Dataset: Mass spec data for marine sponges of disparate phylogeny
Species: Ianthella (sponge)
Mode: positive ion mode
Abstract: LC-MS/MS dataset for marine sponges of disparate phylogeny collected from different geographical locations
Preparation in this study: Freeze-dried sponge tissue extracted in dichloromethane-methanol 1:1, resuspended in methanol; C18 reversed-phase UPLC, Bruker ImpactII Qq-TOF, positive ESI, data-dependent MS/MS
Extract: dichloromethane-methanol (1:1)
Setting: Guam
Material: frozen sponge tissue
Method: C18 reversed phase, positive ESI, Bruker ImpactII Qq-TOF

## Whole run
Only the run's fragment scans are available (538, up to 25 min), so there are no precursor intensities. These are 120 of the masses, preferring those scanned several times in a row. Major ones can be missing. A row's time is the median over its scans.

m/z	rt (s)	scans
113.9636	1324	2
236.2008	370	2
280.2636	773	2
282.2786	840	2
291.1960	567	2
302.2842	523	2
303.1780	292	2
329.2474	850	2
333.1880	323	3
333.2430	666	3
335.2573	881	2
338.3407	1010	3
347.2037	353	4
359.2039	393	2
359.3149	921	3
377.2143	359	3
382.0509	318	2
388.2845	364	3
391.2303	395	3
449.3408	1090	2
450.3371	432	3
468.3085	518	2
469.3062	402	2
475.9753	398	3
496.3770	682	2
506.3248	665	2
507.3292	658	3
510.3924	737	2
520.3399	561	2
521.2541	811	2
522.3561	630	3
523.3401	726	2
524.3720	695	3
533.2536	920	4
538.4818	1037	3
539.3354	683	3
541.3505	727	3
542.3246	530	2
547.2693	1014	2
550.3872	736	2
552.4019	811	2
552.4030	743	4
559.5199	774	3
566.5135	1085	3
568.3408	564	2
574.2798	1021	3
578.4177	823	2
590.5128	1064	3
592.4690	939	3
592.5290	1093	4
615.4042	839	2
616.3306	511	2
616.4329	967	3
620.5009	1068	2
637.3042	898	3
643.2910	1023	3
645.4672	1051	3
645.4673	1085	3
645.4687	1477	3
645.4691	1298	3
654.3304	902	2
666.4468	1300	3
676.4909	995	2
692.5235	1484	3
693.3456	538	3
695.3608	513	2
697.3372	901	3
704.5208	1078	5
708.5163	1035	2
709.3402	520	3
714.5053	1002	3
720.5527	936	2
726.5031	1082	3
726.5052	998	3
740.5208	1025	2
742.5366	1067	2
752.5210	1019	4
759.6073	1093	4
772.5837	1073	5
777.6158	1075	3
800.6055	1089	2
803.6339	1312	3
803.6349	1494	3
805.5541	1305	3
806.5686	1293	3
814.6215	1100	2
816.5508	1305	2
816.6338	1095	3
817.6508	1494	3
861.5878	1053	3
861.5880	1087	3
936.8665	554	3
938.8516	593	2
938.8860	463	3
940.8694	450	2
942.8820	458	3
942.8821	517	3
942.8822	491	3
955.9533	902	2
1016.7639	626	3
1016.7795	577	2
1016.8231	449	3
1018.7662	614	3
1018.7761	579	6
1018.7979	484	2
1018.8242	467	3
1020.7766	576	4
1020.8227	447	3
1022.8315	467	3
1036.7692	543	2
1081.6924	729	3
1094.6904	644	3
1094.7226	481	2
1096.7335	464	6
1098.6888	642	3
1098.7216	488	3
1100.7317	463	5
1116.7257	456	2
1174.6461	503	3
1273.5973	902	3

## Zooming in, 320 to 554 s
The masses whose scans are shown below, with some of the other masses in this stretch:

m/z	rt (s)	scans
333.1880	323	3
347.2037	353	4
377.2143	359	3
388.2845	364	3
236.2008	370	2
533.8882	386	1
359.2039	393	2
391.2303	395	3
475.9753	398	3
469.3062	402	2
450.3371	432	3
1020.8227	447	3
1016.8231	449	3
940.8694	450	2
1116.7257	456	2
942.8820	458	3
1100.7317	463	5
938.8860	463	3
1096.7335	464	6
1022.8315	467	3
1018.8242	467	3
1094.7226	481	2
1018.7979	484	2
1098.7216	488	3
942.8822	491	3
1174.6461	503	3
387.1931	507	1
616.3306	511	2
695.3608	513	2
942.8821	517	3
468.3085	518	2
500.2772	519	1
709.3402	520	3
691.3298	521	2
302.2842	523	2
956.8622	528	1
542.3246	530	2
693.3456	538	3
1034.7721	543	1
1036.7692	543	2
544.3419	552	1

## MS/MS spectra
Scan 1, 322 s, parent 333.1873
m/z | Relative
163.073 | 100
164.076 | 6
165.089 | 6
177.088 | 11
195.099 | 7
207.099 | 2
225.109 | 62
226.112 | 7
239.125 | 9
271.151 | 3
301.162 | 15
Likely formula C12H24N6O5 ([M+H]+, ion C12H25N6O5+).
Peak assignments:
- 301.162 C11H21N6O4+
- 239.125 C9H15N6O2+
- 195.099 C6H15N2O5+
- 165.089 C6H9N6+
- 163.073 C6H7N6+
Possible structures for C12H24N6O5 [M+H]+ (probability):
- 0.47 COCN(COC)c1nc(NCO)nc(N(COC)COC)n1
- 0.30 COCNc1nc(N(CO)COC)nc(N(COC)COC)n1
- 0.23 other

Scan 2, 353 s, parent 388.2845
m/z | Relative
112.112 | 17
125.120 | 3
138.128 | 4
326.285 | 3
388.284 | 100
Ion formula C24H38NO3+; adduct and structure open.
Peak assignments:
- 388.284 precursor
- 326.285 C23H36N+
- 138.128 C9H16N+
- 112.112 C7H14N+

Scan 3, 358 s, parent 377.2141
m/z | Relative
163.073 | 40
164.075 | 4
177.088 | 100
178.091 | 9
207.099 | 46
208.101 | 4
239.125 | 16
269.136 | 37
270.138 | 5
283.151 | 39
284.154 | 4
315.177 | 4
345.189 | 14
C14H28N6O6, [M+H]+: COCN(CO)c1nc(N(COC)COC)nc(N(COC)COC)n1 or an isomer (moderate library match).
Peak assignments:
- 283.151 C11H19N6O3+
- 239.125 C8H19N2O6+
- 177.088 C7H9N6+
- 163.073 C6H7N6+

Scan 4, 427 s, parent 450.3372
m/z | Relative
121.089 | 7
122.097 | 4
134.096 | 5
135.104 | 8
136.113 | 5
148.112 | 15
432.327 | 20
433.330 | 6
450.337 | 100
Ion formula probably C30H44NO2+.
Peak assignments:
- 450.337 precursor
- 432.327 C30H42NO+
- 148.112 C10H14N+
- 136.113 C9H14N+
- 135.104 C9H13N+•
- 134.096 C9H12N+
- 122.097 C8H12N+
- 121.089 C8H11N+•

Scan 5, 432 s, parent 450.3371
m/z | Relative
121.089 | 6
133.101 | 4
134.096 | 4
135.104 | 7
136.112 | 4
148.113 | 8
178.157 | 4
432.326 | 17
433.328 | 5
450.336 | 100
Ion formula probably C30H44NO2+.
Peak assignments:
- 450.336 precursor
- 432.326 C30H42NO+
- 148.113 C10H14N+
- 136.112 C9H14N+
- 135.104 C9H13N+•
- 134.096 C9H12N+
- 133.101 C10H13+
- 121.089 C8H11N+•

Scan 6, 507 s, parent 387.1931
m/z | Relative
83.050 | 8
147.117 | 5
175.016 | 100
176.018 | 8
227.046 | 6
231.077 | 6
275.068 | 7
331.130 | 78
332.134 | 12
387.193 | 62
Ion formula probably C19H32O6P+.
Peak assignments:
- 387.193 precursor
- 331.130 C15H24O6P+
- 275.068 C11H16O6P+
- 231.077 C10H16O4P+
- 227.046 C10H12O4P+
- 175.016 C6H8O4P+
- 147.117 C11H15+
- 83.050 C5H7O+
Possible structures for C19H31O6P [M+H]+ (probability):
- 0.18 CC(C)(C)c1ccc(OP2(=O)OCC(CO)(CO)CO2)c(C(C)(C)C)c1 (in silico)
- 0.82 other

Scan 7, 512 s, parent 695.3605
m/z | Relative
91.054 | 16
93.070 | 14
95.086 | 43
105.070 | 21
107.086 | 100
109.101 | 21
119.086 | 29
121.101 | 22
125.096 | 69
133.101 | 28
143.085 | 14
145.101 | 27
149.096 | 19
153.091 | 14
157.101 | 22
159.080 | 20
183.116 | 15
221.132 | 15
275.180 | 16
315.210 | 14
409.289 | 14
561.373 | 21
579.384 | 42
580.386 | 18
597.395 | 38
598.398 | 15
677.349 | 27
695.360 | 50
Losses from the precursor: H2O to 677.349. By mass alone: 157.101 C12H13+, 145.101 C11H13+, 143.085 C11H11+, 133.101 C10H13+, 121.101 C9H13+, 119.086 C9H11+, 109.101 C8H13+, 107.086 C8H11+, 105.070 C8H9+, 95.086 C7H11+, 93.070 C7H9+, 91.054 C7H7+. Possible markers: 91.054 (benzyl or tropylium).

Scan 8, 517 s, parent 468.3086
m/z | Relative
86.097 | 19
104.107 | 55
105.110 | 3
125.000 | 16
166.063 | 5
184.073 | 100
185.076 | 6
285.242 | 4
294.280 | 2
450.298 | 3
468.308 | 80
Level 3: LPC 14:0 | C22H46NO7P | [M+H]+. The spectrum gives chain length, not branching or attachment site.
Peak assignments:
- 468.308 precursor
- 184.073 C5H15NO4P+
- 166.063 C5H13NO3P+
- 125.000 C2H6O4P+
- 104.107 C5H14NO+
- 86.097 C5H12N+

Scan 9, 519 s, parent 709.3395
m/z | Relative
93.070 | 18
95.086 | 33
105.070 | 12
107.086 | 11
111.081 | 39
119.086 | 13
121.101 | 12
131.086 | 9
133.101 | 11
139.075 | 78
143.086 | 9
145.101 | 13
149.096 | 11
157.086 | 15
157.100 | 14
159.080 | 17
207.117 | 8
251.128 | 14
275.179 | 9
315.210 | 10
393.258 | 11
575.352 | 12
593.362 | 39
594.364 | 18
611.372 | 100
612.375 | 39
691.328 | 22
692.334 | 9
Losses from the precursor: H2O to 691.328. By mass alone: 157.086 C8H13O3+, 145.101 C11H13+, 143.086 C11H11+, 133.101 C10H13+, 131.086 C10H11+, 121.101 C9H13+, 119.086 C9H11+, 107.086 C8H11+, 105.070 C8H9+, 95.086 C7H11+, 93.070 C7H9+.

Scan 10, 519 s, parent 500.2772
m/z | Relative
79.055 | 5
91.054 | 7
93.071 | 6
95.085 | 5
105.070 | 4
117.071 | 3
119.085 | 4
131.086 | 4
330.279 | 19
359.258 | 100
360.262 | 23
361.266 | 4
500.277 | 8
LPE 20:5, C25H42NO7P, [M+H]+; lysophosphatidylethanolamine by its class-specific fragments.
Peak assignments:
- 500.277 precursor
- 359.258 C23H35O3+
- 330.279 C22H36NO+
- 131.086 C10H11+
- 119.085 C9H11+
- 95.085 C7H11+
- 93.071 C7H9+
- 91.054 C7H7+
- 79.055 C6H7+

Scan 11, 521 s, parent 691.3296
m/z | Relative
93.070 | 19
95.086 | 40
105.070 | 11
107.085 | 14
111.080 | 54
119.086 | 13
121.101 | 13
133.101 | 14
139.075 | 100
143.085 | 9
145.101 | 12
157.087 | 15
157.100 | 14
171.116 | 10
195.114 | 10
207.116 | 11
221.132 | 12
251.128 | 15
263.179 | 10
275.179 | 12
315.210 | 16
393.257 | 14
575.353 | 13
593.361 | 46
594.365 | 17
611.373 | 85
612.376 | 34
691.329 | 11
Losses from the precursor: SO3 to 611.373. By mass alone: 171.116 C13H15+, 157.087 C8H13O3+, 145.101 C11H13+, 143.085 C11H11+, 133.101 C10H13+, 121.101 C9H13+, 119.086 C9H11+, 107.085 C8H11+, 105.070 C8H9+, 95.086 C7H11+, 93.070 C7H9+.

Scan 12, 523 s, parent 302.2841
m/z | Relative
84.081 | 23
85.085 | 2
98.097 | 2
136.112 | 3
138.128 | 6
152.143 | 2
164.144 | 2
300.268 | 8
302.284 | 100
Ion formula C21H36N+; adduct and structure open.
Peak assignments:
- 302.284 precursor
- 164.144 C11H18N+
- 152.143 C10H18N+
- 138.128 C9H16N+
- 136.112 C9H14N+
- 98.097 C6H12N+
- 84.081 C5H10N+

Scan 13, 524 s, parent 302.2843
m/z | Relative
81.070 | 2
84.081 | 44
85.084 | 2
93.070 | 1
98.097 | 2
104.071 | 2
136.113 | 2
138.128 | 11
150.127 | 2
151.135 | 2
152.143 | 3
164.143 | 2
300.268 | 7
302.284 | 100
Ion formula C21H36N+; adduct and structure open. A better scan would help confirm this.
Peak assignments:
- 302.284 precursor
- 152.143 C10H18N+
- 150.127 C10H16N+
- 138.128 C9H16N+
- 136.113 C9H14N+
- 84.081 C5H10N+

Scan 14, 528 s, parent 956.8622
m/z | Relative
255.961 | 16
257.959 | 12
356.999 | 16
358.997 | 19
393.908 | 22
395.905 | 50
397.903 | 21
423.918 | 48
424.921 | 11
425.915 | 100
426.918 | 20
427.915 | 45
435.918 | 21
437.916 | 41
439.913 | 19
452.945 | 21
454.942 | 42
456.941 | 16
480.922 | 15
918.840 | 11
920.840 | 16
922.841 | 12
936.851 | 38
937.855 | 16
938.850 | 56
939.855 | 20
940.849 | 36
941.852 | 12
Losses from the precursor: H2O to 938.850, 2 H2O to 920.840.

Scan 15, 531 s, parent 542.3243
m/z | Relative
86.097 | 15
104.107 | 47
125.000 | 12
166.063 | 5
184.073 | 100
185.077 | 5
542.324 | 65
[M+H]+ of LPC 20:5, C28H48NO7P (rule-based lipid annotation). Double-bond position and branching are not determined.
Peak assignments:
- 542.324 precursor
- 184.073 C5H15NO4P+
- 166.063 C5H13NO3P+
- 125.000 C2H6O4P+
- 104.107 C5H14NO+
- 86.097 C5H12N+

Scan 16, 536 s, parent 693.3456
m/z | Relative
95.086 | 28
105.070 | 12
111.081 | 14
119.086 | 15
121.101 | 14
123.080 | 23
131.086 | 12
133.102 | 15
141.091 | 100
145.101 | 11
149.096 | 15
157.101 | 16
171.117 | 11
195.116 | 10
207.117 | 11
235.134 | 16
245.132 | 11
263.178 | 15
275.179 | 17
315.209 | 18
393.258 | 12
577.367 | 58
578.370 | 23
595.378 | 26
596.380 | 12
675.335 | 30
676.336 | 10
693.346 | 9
Losses from the precursor: H2O to 675.335. By mass alone: 171.117 C13H15+, 157.101 C12H13+, 145.101 C11H13+, 133.102 C10H13+, 131.086 C10H11+, 121.101 C9H13+, 119.086 C9H11+, 105.070 C8H9+, 95.086 C7H11+.

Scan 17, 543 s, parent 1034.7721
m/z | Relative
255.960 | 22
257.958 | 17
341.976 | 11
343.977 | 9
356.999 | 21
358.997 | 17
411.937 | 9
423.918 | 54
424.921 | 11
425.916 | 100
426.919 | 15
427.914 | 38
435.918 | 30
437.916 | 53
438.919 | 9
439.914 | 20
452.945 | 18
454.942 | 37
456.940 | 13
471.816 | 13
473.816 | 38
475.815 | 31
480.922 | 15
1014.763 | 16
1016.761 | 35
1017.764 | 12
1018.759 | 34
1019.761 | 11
Losses from the precursor: H2O to 1016.761, HF to 1014.763.

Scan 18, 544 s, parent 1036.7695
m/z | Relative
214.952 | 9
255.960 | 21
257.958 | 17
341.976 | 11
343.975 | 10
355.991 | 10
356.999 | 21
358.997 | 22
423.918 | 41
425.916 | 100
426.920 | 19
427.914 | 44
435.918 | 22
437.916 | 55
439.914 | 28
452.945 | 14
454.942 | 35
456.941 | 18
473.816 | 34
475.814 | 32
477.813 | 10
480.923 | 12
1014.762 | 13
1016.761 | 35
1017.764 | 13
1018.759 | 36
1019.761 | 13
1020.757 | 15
Losses from the precursor: H2O to 1018.759, HF to 1016.761.

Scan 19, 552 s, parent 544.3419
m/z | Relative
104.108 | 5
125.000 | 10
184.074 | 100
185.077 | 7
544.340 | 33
Tentatively the lipid LPC 20:4 (C28H50NO7P, [M+H]+).
Peak assignments:
- 544.340 precursor
- 184.074 C5H15NO4P+
- 125.000 C2H6O4P+

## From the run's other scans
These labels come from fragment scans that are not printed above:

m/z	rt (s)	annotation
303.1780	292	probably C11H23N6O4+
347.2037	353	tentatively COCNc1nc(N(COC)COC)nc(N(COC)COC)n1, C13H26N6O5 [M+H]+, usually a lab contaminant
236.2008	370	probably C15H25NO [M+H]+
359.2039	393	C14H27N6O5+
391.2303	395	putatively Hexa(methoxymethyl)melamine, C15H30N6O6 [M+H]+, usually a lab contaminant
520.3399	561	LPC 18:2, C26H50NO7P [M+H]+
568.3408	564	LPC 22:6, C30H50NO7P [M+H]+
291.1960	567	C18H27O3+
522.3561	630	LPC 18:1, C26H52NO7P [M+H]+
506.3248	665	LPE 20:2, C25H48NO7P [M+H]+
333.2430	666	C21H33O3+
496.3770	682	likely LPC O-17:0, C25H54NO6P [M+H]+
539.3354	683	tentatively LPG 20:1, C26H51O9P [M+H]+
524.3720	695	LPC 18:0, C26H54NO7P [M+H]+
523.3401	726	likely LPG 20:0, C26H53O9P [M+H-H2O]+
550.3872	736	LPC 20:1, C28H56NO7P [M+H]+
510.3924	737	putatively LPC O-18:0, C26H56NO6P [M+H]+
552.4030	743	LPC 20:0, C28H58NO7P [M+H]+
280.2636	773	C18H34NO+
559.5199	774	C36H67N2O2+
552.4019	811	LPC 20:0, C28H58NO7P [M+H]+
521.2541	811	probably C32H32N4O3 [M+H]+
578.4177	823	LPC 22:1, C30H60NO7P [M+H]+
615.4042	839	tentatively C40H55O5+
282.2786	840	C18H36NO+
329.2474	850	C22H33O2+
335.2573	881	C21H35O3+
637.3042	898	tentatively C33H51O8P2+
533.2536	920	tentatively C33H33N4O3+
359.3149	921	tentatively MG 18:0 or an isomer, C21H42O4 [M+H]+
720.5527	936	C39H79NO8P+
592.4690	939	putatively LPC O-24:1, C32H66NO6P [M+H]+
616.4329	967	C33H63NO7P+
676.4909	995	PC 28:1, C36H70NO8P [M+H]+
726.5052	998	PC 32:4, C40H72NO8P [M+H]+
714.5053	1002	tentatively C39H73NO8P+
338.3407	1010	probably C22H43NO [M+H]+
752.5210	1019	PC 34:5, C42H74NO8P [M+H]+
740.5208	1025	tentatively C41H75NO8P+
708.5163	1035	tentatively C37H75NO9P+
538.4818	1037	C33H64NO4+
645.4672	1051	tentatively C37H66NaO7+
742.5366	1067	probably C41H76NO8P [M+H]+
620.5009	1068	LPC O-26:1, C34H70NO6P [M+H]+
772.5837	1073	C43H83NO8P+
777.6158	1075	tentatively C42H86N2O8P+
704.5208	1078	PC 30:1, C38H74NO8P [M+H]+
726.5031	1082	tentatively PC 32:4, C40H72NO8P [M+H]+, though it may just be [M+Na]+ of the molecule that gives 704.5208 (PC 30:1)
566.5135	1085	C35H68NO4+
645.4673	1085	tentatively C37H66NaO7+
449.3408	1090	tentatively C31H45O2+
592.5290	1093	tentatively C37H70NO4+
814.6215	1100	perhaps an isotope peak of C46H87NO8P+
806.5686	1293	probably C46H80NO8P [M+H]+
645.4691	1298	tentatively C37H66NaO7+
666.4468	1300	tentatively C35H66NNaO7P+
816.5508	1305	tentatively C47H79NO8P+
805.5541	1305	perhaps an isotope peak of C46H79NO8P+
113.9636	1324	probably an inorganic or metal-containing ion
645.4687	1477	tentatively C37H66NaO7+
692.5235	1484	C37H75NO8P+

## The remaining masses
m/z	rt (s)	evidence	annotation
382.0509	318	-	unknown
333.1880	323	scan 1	probably C12H24N6O5 [M+H]+
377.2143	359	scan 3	tentatively COCN(CO)c1nc(N(COC)COC)nc(N(COC)COC)n1 or an isomer, C14H28N6O6 [M+H]+, usually a lab contaminant
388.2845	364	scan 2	C24H38NO3+
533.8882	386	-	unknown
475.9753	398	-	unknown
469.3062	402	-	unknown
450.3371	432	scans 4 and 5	tentatively C30H44NO2+
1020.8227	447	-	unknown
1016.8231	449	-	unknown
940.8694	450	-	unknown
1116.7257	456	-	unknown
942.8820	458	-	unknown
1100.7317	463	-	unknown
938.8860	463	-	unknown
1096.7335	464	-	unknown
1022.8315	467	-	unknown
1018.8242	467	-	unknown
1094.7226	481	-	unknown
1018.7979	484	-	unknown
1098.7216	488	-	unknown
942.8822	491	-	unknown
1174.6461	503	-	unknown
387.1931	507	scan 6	tentatively C19H32O6P+
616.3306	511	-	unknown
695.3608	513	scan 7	unknown
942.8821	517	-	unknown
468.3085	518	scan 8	LPC 14:0, C22H46NO7P [M+H]+
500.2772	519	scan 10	LPE 20:5, C25H42NO7P [M+H]+
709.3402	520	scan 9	unknown
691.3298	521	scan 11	unknown
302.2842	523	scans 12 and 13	C21H36N+
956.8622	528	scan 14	unknown
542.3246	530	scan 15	LPC 20:5, C28H48NO7P [M+H]+
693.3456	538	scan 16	unknown
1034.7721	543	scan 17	unknown
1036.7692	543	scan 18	unknown
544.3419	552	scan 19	tentatively LPC 20:4, C28H50NO7P [M+H]+
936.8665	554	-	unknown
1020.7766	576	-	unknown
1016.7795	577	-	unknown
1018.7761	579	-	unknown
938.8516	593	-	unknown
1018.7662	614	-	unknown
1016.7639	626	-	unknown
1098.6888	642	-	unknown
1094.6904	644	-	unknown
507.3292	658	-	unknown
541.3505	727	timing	probably [M+H]+ of the molecule that gives 523.3401 (likely LPG 20:0)
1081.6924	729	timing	probably [2M+H]+ of the molecule that gives 523.3401 (likely LPG 20:0)
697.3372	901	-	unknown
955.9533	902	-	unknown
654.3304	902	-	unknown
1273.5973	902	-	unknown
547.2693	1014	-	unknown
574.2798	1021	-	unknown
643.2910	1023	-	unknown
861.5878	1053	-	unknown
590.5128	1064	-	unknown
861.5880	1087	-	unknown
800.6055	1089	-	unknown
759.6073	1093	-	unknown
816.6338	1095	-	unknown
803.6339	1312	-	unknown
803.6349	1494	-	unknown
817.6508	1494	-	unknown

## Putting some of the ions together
- At 726 s, 3 masses probably come from one molecule, likely LPG 20:0 (C26H53O9P): 523.3401 [M+H-H2O]+, 541.3505 [M+H]+ and 1081.6924 [2M+H]+.